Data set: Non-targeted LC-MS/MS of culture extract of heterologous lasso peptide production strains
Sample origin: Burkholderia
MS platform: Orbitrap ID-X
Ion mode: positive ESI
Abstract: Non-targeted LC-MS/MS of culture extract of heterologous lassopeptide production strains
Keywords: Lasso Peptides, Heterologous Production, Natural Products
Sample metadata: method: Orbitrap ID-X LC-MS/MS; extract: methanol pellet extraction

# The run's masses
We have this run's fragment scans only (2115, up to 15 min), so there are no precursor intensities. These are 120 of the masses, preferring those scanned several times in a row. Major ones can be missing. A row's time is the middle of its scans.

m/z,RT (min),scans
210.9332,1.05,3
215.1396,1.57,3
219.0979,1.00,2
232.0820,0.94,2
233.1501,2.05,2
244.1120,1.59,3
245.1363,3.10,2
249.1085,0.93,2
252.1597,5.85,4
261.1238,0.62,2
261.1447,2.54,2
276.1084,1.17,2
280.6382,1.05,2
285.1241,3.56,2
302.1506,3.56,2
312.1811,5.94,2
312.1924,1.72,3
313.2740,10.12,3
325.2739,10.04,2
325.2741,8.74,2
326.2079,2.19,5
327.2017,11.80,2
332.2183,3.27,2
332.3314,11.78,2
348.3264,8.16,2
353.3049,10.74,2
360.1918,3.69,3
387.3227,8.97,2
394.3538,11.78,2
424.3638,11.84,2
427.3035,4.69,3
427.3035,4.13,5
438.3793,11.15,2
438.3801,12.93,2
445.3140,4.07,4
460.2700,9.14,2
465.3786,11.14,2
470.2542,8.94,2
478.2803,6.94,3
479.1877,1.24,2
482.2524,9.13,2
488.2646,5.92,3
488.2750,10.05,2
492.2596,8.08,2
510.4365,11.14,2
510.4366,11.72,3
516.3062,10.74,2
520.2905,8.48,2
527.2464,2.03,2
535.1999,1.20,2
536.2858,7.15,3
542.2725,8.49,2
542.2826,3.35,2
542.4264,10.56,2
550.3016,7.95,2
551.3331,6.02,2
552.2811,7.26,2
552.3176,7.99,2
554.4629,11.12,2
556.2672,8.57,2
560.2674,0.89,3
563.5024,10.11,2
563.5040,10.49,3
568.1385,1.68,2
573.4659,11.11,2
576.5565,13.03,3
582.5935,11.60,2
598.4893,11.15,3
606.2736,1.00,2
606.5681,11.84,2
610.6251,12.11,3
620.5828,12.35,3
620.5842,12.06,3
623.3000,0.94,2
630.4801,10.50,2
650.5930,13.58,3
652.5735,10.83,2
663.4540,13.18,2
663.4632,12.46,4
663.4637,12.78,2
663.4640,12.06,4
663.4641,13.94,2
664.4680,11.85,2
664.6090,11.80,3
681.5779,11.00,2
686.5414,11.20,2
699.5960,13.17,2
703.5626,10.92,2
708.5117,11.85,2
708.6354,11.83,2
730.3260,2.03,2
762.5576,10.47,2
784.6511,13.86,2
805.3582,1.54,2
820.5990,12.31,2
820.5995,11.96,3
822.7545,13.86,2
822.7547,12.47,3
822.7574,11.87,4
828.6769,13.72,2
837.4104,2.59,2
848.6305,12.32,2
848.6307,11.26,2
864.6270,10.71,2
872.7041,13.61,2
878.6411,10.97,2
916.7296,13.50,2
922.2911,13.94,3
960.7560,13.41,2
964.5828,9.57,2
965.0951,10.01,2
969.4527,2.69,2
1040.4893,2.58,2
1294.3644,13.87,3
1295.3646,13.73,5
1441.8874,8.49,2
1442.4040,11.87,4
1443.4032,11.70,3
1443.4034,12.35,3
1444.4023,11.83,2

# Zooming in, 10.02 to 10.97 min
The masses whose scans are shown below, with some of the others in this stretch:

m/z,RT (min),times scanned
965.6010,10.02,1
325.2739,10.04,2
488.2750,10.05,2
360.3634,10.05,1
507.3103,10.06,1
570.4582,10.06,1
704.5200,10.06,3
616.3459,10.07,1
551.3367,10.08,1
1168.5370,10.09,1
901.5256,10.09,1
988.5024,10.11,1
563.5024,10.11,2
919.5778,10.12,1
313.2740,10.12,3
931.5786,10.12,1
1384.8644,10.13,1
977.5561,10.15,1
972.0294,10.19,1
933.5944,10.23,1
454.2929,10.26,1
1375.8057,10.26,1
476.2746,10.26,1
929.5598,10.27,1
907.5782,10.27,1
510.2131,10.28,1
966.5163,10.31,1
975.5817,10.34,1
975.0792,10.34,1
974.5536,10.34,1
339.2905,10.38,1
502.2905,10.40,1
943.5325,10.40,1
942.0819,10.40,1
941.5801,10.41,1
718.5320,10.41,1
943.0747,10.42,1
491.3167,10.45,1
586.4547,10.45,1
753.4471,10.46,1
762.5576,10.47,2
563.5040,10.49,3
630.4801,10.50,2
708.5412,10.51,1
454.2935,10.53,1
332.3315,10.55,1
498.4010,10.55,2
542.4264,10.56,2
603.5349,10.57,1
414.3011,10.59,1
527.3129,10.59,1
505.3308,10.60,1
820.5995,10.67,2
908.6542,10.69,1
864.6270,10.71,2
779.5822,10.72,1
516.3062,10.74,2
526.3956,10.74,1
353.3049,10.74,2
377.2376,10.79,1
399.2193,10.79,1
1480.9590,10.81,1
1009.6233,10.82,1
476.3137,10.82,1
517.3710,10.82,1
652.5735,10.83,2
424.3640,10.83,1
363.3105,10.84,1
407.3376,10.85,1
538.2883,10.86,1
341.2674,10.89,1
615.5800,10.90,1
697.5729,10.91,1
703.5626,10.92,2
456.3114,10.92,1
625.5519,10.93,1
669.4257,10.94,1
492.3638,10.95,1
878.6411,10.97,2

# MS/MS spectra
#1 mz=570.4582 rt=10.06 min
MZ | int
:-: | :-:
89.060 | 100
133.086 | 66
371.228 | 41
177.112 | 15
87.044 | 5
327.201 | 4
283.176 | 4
Ion C29H64NO9+, likely [M+NH4]+ of C29H60O9; structure open. Confidence 0.96.
Possible structures for C29H60O9 [M+NH4]+ (probability):
CCCCCCCCCCCC(C)OCCOCCOCCOCCOCCOCCOCCOCCO, p=0.26
CCCCCCCCCCCCCOCCOCCOCCOCCOCCOCCOCCOCCO, p=0.14
CCCCCCCCCCC(CC)OCCOCCOCCOCCOCCOCCOCCOCCO (in silico), p=0.04
CCCCCCC(CCCCCC)OCCOCCOCCOCCOCCOCCOCCOCCO (in silico), p=0.03
other, p=0.53
Fragment ions:
371.228 C16H35O9+
327.201 C14H31O8+
283.176 C12H27O7+
177.112 C8H17O4+
133.086 C6H13O3+
89.060 C4H9O2+
87.044 C4H7O2+

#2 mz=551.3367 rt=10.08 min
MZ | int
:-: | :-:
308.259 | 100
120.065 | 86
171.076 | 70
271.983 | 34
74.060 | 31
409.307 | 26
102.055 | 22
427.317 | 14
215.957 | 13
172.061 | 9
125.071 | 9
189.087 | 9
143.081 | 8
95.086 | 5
Fragments with one fitting formula: 171.076 C7H11N2O3+, 143.081 C6H11N2O2+, 125.071 C6H9N2O+, 120.065 C4H10NO3+, 102.055 C4H8NO2+, 74.060 C3H8NO+. Formula candidates: C26H51N2O8S+, score 0.13.

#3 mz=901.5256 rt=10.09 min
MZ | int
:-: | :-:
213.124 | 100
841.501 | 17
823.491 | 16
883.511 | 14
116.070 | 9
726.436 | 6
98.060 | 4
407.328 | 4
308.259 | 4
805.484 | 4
Best ion formula, uncertain: C52H73N2O11+. A better scan would help confirm this. Confidence 0.54.
Fragment ions:
883.511 C52H71N2O10+
841.501 C50H69N2O9+
823.491 C50H67N2O8+
726.436 C45H60NO7+
407.328 C24H43N2O3+
308.259 C19H34NO2+
213.124 C10H17N2O3+
116.070 C5H10NO2+
98.060 C5H8NO+

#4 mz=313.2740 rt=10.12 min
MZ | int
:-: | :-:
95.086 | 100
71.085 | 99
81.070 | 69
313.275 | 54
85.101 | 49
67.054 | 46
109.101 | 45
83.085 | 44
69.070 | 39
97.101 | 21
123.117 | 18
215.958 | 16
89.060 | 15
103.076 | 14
Ion formula C19H37O3+; adduct and structure open. Confidence 1.00.
Fragment ions:
313.275 precursor
123.117 C9H15+
109.101 C8H13+
103.076 C5H11O2+
97.101 C7H13+
95.086 C7H11+
85.101 C6H13+
83.085 C6H11+
81.070 C6H9+
71.085 C5H11+
69.070 C5H9+
67.054 C5H7+

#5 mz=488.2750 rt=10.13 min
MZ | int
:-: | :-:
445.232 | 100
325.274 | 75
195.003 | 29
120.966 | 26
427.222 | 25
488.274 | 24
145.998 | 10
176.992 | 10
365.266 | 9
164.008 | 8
Ion formula C22H44NNaO7P+; adduct and structure open. Confidence 1.00.
Fragment ions:
488.274 precursor
445.232 C20H39NaO7P+
427.222 C20H37NaO6P+
365.266 C20H38NaO4+
325.274 C20H37O3+
195.003 C3H9NaO6P+
176.992 C3H7NaO5P+
164.008 C2H8NNaO4P+
145.998 C2H6NNaO3P+

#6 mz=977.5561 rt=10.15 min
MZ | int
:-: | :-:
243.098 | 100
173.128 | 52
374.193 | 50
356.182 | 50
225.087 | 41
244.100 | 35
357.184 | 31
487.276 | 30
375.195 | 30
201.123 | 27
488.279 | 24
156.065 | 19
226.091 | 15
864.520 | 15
Fragments with one fitting formula: 173.128 C8H17N2O2+.

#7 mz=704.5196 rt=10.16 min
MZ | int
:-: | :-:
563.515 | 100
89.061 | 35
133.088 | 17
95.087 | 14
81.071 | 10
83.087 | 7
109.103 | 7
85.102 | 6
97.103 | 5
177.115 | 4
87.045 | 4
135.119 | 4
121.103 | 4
Ion C38H75NO8P+, likely [M+H]+ of C38H74NO8P; structure open. Confidence 0.82.
Possible structures for C38H74NO8P [M+H]+ (probability):
CCCCCCCCCCCCCCCC(=O)OCC(COP(=O)(O)OCCN)OC(=O)CCCCCCCC1CC1CCCCCC, p=0.11
CCCCCCCCCCCCCCCC(=O)OC(COC(=O)CCCCCCCC1CC1CCCCCC)COP(=O)(O)OCCN, p=0.05
other, p=0.84
Fragment ions:
563.515 C33H72O4P+

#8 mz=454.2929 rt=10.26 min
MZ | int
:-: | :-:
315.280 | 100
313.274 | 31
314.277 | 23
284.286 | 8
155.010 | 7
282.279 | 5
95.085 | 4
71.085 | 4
LPE 16:0, C21H44NO7P, [M+H]+; lysophosphatidylethanolamine by its class-specific fragments.
Fragment ions:
313.274 C19H37O3+
282.279 C18H36NO+
155.010 C3H8O5P+
95.085 C7H11+
71.085 C5H11+

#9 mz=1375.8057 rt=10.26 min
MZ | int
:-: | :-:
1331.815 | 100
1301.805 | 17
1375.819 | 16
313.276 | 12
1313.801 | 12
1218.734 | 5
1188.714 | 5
Losses from the precursor: CO2 to 1331.815, C2H2O3 to 1301.805.

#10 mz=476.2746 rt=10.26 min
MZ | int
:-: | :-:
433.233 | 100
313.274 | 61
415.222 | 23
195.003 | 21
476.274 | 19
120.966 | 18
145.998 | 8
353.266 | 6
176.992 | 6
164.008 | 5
Appears at about the same time as scan 8, and together they fit one molecule, C21H44NO7P, as [M+H]+ there and [M+Na]+ here. Lipid LPE 16:0 (C21H44NO7P, [M+Na]+), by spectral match.
Fragment ions:
476.274 precursor
433.233 C19H39NaO7P+
415.222 C19H37NaO6P+
353.266 C19H38NaO4+
313.274 C19H37O3+
195.003 C3H9NaO6P+
176.992 C3H7NaO5P+
164.008 C2H8NNaO4P+
145.998 C2H6NNaO3P+

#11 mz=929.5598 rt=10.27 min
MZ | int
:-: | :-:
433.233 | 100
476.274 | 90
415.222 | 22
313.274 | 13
Appears at about the same time as scan 8, and the two masses fit one molecule, C21H44NO7P, as [M+H]+ there and [2M+Na]+ here. That would make the ion C42H88N2NaO14P2+.
Fragment ions:
476.274 C21H44NNaO7P+

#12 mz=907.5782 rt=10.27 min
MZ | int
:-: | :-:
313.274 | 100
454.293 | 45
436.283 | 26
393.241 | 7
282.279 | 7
Appears at about the same time as scan 8, and the two masses fit one molecule, C21H44NO7P, as [M+H]+ there and [2M+H]+ here. So this ion is probably C42H89N2O14P2+.
Fragment ions:
313.274 C19H37O3+
282.279 C18H36NO+

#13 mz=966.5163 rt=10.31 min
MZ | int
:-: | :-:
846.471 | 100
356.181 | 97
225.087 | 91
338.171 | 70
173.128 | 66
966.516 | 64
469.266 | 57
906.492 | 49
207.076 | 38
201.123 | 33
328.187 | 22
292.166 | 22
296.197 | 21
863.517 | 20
Losses from the precursor: C2H4O2 to 906.492. Fragments with one fitting formula: 173.128 C8H17N2O2+.

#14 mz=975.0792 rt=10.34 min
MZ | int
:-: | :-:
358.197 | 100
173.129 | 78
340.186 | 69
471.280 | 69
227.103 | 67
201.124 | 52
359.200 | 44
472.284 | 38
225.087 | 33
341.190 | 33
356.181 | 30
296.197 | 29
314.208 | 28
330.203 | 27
Fragments with one fitting formula: 173.129 C8H17N2O2+.

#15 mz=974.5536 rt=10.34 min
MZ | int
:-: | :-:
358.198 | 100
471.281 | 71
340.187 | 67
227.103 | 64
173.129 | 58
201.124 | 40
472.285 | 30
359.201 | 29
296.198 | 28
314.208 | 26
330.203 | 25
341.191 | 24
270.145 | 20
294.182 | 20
Fragments with one fitting formula: 173.129 C8H17N2O2+.

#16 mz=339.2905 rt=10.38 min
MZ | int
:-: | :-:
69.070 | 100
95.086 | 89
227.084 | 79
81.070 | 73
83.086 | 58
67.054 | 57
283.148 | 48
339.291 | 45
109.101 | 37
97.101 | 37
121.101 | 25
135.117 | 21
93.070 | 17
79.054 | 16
Ion C21H39O3+, likely [M+H-H2O]+ of C21H40O4; structure open. Confidence 0.93.
Fragment ions:
339.291 precursor
135.117 C10H15+
121.101 C9H13+
109.101 C8H13+
97.101 C7H13+
95.086 C7H11+
93.070 C7H9+
83.086 C6H11+
81.070 C6H9+
79.054 C6H7+
69.070 C5H9+
67.054 C5H7+

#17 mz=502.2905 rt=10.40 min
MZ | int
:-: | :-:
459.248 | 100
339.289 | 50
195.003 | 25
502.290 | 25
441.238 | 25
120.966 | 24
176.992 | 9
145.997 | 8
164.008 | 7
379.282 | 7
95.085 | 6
[M+Na]+ of LPE 18:1, C23H46NO7P; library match, given at the level the spectrum supports.
Fragment ions:
502.290 precursor
459.248 C21H41NaO7P+
441.238 C21H39NaO6P+
379.282 C21H40NaO4+
339.289 C21H39O3+
195.003 C3H9NaO6P+
176.992 C3H7NaO5P+
164.008 C2H8NNaO4P+
145.997 C2H6NNaO3P+
95.085 C7H11+

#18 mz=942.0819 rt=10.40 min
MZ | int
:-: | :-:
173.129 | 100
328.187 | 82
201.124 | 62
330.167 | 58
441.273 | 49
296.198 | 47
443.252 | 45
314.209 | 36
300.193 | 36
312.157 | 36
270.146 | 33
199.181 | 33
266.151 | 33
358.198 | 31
Fragments with one fitting formula: 173.129 C8H17N2O2+.

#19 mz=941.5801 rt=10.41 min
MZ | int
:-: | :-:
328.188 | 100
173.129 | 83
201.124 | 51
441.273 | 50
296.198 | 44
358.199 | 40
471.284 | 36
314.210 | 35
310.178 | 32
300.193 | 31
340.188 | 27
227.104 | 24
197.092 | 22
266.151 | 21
Fragments with one fitting formula: 173.129 C8H17N2O2+.

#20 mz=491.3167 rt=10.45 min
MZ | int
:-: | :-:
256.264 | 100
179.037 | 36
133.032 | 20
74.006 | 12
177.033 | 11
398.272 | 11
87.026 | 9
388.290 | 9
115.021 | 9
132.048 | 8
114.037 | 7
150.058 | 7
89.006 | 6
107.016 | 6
Ion C24H47N2O6S+, likely [M+H]+ of C24H46N2O6S; structure open. Confidence 0.91.
Possible structures for C24H46N2O6S [M+H]+ (probability):
CCCCCCCCCCCCCCCC(=O)NC(CSCC(O)CO)C(=O)NCC(=O)O (in silico), p=0.21
other, p=0.79
Fragment ions:
398.272 C22H40NO3S+
256.264 C16H34NO+
179.037 C6H11O4S+
150.058 C5H12NO2S+
133.032 C5H9O2S+
132.048 C5H10NOS+
115.021 C5H7OS+
114.037 C5H8NS+
107.016 C3H7O2S+
89.006 C3H5OS+
87.026 C4H7S+
74.006 C2H4NS+

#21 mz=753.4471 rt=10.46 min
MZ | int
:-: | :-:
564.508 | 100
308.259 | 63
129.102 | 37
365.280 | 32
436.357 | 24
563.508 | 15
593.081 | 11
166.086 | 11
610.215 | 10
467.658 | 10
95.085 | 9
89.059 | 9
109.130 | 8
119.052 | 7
Fragments with one fitting formula: 129.102 C6H13N2O+, 95.085 C7H11+, 89.059 C4H9O2+.

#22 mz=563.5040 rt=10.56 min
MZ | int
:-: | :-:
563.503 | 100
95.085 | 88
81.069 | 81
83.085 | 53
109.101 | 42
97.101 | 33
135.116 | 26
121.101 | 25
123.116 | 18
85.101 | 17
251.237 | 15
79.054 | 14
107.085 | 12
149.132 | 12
Ion formula C36H67O4+; adduct and structure open. Confidence 0.99. Class: Glycerolipids.
Fragment ions:
563.503 precursor
251.237 C17H31O+
149.132 C11H17+
135.116 C10H15+
123.116 C9H15+
121.101 C9H13+
109.101 C8H13+
107.085 C8H11+
97.101 C7H13+
95.085 C7H11+
85.101 C6H13+
83.085 C6H11+
81.069 C6H9+
79.054 C6H7+

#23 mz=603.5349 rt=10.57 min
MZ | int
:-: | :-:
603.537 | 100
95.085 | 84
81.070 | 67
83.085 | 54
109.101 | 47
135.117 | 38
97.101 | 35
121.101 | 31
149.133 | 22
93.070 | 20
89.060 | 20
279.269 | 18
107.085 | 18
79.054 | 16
Ion formula C39H71O4+; adduct and structure open. Confidence 0.99.
Fragment ions:
603.537 precursor
279.269 C19H35O+
149.133 C11H17+
135.117 C10H15+
121.101 C9H13+
109.101 C8H13+
107.085 C8H11+
97.101 C7H13+
95.085 C7H11+
93.070 C7H9+
83.085 C6H11+
81.070 C6H9+
79.054 C6H7+

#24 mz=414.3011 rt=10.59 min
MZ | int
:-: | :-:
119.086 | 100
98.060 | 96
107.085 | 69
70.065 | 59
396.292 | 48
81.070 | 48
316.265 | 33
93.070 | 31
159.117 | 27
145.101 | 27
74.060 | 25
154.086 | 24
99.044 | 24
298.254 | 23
Ion formula C26H40NO3+; adduct and structure open. May be an in-source fragment. Confidence 0.98.
Fragment ions:
159.117 C12H15+
154.086 C8H12NO2+
145.101 C11H13+
119.086 C9H11+
107.085 C8H11+
99.044 C5H7O2+
98.060 C5H8NO+
93.070 C7H9+
81.070 C6H9+
74.060 C3H8NO+
70.065 C4H8N+

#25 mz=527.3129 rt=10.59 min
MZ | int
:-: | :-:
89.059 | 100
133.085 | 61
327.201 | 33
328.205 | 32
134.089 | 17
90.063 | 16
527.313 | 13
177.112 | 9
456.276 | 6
Ion C25H48N2NaO6S+, likely [M+Na]+ of C25H48N2O6S; structure open. Another ion of the same compound would help confirm this. Confidence 0.75.
Fragment ions:
527.313 precursor
456.276 C22H43NNaO5S+

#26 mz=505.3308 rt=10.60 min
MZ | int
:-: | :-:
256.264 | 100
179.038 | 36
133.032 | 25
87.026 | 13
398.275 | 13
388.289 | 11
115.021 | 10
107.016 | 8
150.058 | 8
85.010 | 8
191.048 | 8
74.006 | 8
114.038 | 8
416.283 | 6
Appears at about the same time as scan 25, and together they fit one molecule, C25H48N2O6S, as [M+Na]+ there and [M+H]+ here. That would make the ion C25H49N2O6S+.
Possible structures for C25H48N2O6S [M+H]+ (probability):
CCCCCCCCCCCCCCCC(=O)NC(CSCC(O)CO)C(=O)NC(C)C(=O)O (in silico), p=0.15
other, p=0.85
Fragment ions:
416.283 C22H42NO4S+
388.289 C21H42NO3S+
256.264 C16H34NO+
191.048 C6H11N2O3S+
179.038 C6H11O4S+
150.058 C5H12NO2S+
133.032 C5H9O2S+
115.021 C5H7OS+
114.038 C5H8NS+
107.016 C3H7O2S+
87.026 C4H7S+
85.010 C4H5S+
74.006 C2H4NS+

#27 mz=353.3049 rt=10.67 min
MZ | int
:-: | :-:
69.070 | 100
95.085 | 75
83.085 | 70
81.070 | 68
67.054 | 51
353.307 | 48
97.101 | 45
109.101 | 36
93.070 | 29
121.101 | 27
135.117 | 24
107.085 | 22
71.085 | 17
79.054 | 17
Ion formula C22H41O3+; adduct and structure open. Confidence 1.00.
Fragment ions:
353.307 precursor
135.117 C10H15+
121.101 C9H13+
109.101 C8H13+
107.085 C8H11+
97.101 C7H13+
95.085 C7H11+
93.070 C7H9+
83.085 C6H11+
81.070 C6H9+
79.054 C6H7+
71.085 C5H11+
69.070 C5H9+
67.054 C5H7+

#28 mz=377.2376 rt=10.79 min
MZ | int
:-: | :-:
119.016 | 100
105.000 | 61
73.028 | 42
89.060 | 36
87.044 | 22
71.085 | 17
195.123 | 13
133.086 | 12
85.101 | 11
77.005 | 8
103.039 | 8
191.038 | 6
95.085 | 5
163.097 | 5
Ion C19H37O5S+, likely [M+H]+ of C19H36O5S; structure open. Confidence 0.84.
Fragment ions:
195.123 C8H19O5+
191.038 C7H11O4S+
163.097 C7H15O4+
119.016 C4H7O2S+
105.000 C3H5O2S+
103.039 C4H7O3+
95.085 C7H11+
87.044 C4H7O2+
85.101 C6H13+
77.005 C2H5OS+
73.028 C3H5O2+
71.085 C5H11+

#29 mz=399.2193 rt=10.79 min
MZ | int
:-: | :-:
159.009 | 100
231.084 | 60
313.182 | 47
Comes out with scan 28, and together they fit one molecule, C19H36O5S, as [M+H]+ there and [M+Na]+ here. The ion is then C19H36NaO5S+.
Fragment ions:
313.182 C17H29O3S+

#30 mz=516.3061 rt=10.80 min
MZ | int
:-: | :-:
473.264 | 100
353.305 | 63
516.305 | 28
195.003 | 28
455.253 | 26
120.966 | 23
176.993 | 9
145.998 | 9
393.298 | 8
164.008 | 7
Ion formula C24H48NNaO7P+; adduct and structure open. Confidence 1.00.
Fragment ions:
516.305 precursor
473.264 C22H43NaO7P+
455.253 C22H41NaO6P+
393.298 C22H42NaO4+
353.305 C22H41O3+
195.003 C3H9NaO6P+
176.993 C3H7NaO5P+
164.008 C2H8NNaO4P+
145.998 C2H6NNaO3P+

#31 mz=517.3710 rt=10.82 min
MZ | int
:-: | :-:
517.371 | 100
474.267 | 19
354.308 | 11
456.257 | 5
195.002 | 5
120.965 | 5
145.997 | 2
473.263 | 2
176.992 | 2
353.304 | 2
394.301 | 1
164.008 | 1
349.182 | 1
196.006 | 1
Ion formula C26H54NaO8+; adduct and structure open. Another ion of the same compound would help confirm this.

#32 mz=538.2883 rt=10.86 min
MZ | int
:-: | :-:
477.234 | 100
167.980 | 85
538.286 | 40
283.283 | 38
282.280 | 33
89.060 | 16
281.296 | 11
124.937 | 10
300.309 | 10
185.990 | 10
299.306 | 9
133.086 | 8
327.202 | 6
Best ion formula, uncertain: C25H40N5O8+. This spectrum alone may not be enough to confirm it. Confidence 0.63.
Fragment ions:
538.286 precursor
477.234 C23H33N4O7+
282.280 C18H36NO+
133.086 C6H13O3+
89.060 C4H9O2+

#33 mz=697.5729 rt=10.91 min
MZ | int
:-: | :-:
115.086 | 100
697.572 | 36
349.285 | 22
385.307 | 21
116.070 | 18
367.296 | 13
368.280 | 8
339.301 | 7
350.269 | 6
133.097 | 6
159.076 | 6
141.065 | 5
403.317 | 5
Ion C40H77N2O7+, likely [M+H]+ of C40H76N2O7; structure open. Confidence 0.94.
Fragment ions:
697.572 precursor
403.317 C21H43N2O5+
385.307 C21H41N2O4+
368.280 C21H38NO4+
367.296 C21H39N2O3+
350.269 C21H36NO3+
349.285 C21H37N2O2+
339.301 C20H39N2O2+
159.076 C6H11N2O3+
141.065 C6H9N2O2+
133.097 C5H13N2O2+
116.070 C5H10NO2+
115.086 C5H11N2O+

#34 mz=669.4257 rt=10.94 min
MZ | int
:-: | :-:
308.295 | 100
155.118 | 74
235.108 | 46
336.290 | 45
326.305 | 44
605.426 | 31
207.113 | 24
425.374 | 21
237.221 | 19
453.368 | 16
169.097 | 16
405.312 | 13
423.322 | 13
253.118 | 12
Fragments with one fitting formula: 169.097 C8H13N2O2+, 155.118 C8H15N2O+.

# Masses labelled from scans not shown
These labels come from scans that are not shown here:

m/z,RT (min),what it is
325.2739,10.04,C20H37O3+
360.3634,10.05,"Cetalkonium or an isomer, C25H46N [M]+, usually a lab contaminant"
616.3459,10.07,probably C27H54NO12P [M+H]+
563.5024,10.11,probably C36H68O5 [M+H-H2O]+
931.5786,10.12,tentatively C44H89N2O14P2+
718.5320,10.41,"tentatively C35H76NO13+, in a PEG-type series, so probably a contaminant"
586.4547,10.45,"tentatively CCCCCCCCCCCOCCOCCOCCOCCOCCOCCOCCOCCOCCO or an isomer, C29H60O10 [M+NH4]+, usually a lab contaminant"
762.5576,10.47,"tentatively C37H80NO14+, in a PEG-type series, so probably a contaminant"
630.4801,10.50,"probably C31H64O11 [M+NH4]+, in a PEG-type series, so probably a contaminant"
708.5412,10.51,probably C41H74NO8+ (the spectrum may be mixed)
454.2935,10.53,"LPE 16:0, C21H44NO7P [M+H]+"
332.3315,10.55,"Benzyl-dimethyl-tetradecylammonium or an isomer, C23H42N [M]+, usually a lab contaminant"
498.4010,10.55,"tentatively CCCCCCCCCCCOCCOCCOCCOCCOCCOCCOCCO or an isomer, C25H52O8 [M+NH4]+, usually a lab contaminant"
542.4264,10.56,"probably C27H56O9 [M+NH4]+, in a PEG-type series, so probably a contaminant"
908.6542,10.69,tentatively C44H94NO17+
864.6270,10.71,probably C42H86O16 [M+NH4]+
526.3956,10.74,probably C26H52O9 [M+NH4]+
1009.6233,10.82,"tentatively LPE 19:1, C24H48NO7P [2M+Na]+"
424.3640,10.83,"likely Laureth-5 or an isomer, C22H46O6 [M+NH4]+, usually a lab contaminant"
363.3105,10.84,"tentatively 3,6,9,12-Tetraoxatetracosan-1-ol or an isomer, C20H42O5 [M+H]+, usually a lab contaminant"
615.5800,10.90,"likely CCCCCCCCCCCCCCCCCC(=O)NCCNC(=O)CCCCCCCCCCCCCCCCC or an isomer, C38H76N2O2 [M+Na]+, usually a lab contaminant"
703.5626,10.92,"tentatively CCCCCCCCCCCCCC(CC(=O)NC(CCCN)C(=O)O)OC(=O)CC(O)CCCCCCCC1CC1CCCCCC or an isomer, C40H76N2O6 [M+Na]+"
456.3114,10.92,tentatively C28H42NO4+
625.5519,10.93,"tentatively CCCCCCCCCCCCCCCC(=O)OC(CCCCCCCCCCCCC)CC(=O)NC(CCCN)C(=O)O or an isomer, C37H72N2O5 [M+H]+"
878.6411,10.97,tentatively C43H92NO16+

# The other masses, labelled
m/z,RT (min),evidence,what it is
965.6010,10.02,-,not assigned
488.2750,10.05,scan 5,C22H44NNaO7P+
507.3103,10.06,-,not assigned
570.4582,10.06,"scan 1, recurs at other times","probably C29H60O9 [M+NH4]+ (perhaps background, or a peak's tail)"
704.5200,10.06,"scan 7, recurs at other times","probably C38H74NO8P [M+H]+ (perhaps background, or a peak's tail)"
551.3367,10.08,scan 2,not assigned
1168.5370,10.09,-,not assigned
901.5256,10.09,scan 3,tentatively C52H73N2O11+
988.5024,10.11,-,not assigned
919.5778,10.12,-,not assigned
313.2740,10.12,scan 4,C19H37O3+
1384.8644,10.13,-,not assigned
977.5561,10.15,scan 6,not assigned
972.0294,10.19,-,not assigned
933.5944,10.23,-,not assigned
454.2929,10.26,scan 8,"LPE 16:0, C21H44NO7P [M+H]+"
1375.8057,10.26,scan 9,not assigned
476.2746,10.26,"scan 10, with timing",probably [M+Na]+ of the molecule that gives 454.2929 (LPE 16:0)
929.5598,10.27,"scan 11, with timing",probably [2M+Na]+ of the molecule that gives 454.2929 (LPE 16:0)
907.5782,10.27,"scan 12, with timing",probably [2M+H]+ of the molecule that gives 454.2929 (LPE 16:0)
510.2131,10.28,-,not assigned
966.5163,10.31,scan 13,not assigned
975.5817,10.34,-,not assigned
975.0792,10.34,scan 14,not assigned
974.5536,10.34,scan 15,not assigned
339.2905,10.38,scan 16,probably C21H40O4 [M+H-H2O]+
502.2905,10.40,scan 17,"putatively LPE 18:1, C23H46NO7P [M+Na]+"
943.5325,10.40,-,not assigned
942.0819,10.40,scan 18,not assigned
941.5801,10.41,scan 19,not assigned
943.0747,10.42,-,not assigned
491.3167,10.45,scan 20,probably C24H46N2O6S [M+H]+
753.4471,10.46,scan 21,not assigned
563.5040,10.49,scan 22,C36H67O4+
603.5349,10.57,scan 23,C39H71O4+
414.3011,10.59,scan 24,C26H40NO3+
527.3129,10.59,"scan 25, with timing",probably [M+Na]+ of the molecule that gives 505.3308 (C25H48N2O6S)
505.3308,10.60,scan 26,probably C25H48N2O6S [M+H]+
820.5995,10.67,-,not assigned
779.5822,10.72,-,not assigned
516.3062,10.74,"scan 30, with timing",probably [M+Na]+ of the molecule that gives 1009.6233 (tentatively LPE 19:1)
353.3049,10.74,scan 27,C22H41O3+
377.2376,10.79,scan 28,probably C19H36O5S [M+H]+
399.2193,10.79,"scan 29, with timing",probably [M+Na]+ of the molecule that gives 377.2376 (C19H36O5S)
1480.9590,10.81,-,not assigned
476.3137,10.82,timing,probably [M+H-H2O]+ of the molecule that gives 1009.6233 (tentatively LPE 19:1)
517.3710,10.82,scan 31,probably C26H54NaO8+
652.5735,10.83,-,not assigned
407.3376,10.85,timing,"probably [M+H]+ of the molecule that gives 424.3640 (likely Laureth-5 or an isomer), usually a lab contaminant"
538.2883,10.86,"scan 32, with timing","tentatively C25H40N5O8+, though it may just be [M+2Na-H]+ of the molecule that gives 1009.6233 (tentatively LPE 19:1)"
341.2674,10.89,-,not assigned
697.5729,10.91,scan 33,probably C40H76N2O7 [M+H]+
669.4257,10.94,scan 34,not assigned
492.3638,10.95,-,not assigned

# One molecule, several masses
- At 10.26 min, 4 masses probably come from one molecule, LPE 16:0 (C21H44NO7P): 454.2929 [M+H]+, 476.2746 [M+Na]+, 907.5782 [2M+H]+ and 929.5598 [2M+Na]+.
- At 10.60 min, 2 masses probably come from one molecule, C25H48N2O6S: 505.3308 [M+H]+ and 527.3129 [M+Na]+.
- At 10.79 min, 2 masses probably come from one molecule, C19H36O5S: 377.2376 [M+H]+ and 399.2193 [M+Na]+.
- At 10.82 min, 3 masses probably come from one molecule, tentatively LPE 19:1 (C24H48NO7P): 1009.6233 [2M+Na]+, 516.3062 [M+Na]+ and 476.3137 [M+H-H2O]+.
- At 10.83 min, 2 masses probably come from one molecule, likely Laureth-5 or an isomer (C22H46O6), usually a lab contaminant: 424.3640 [M+NH4]+ and 407.3376 [M+H]+.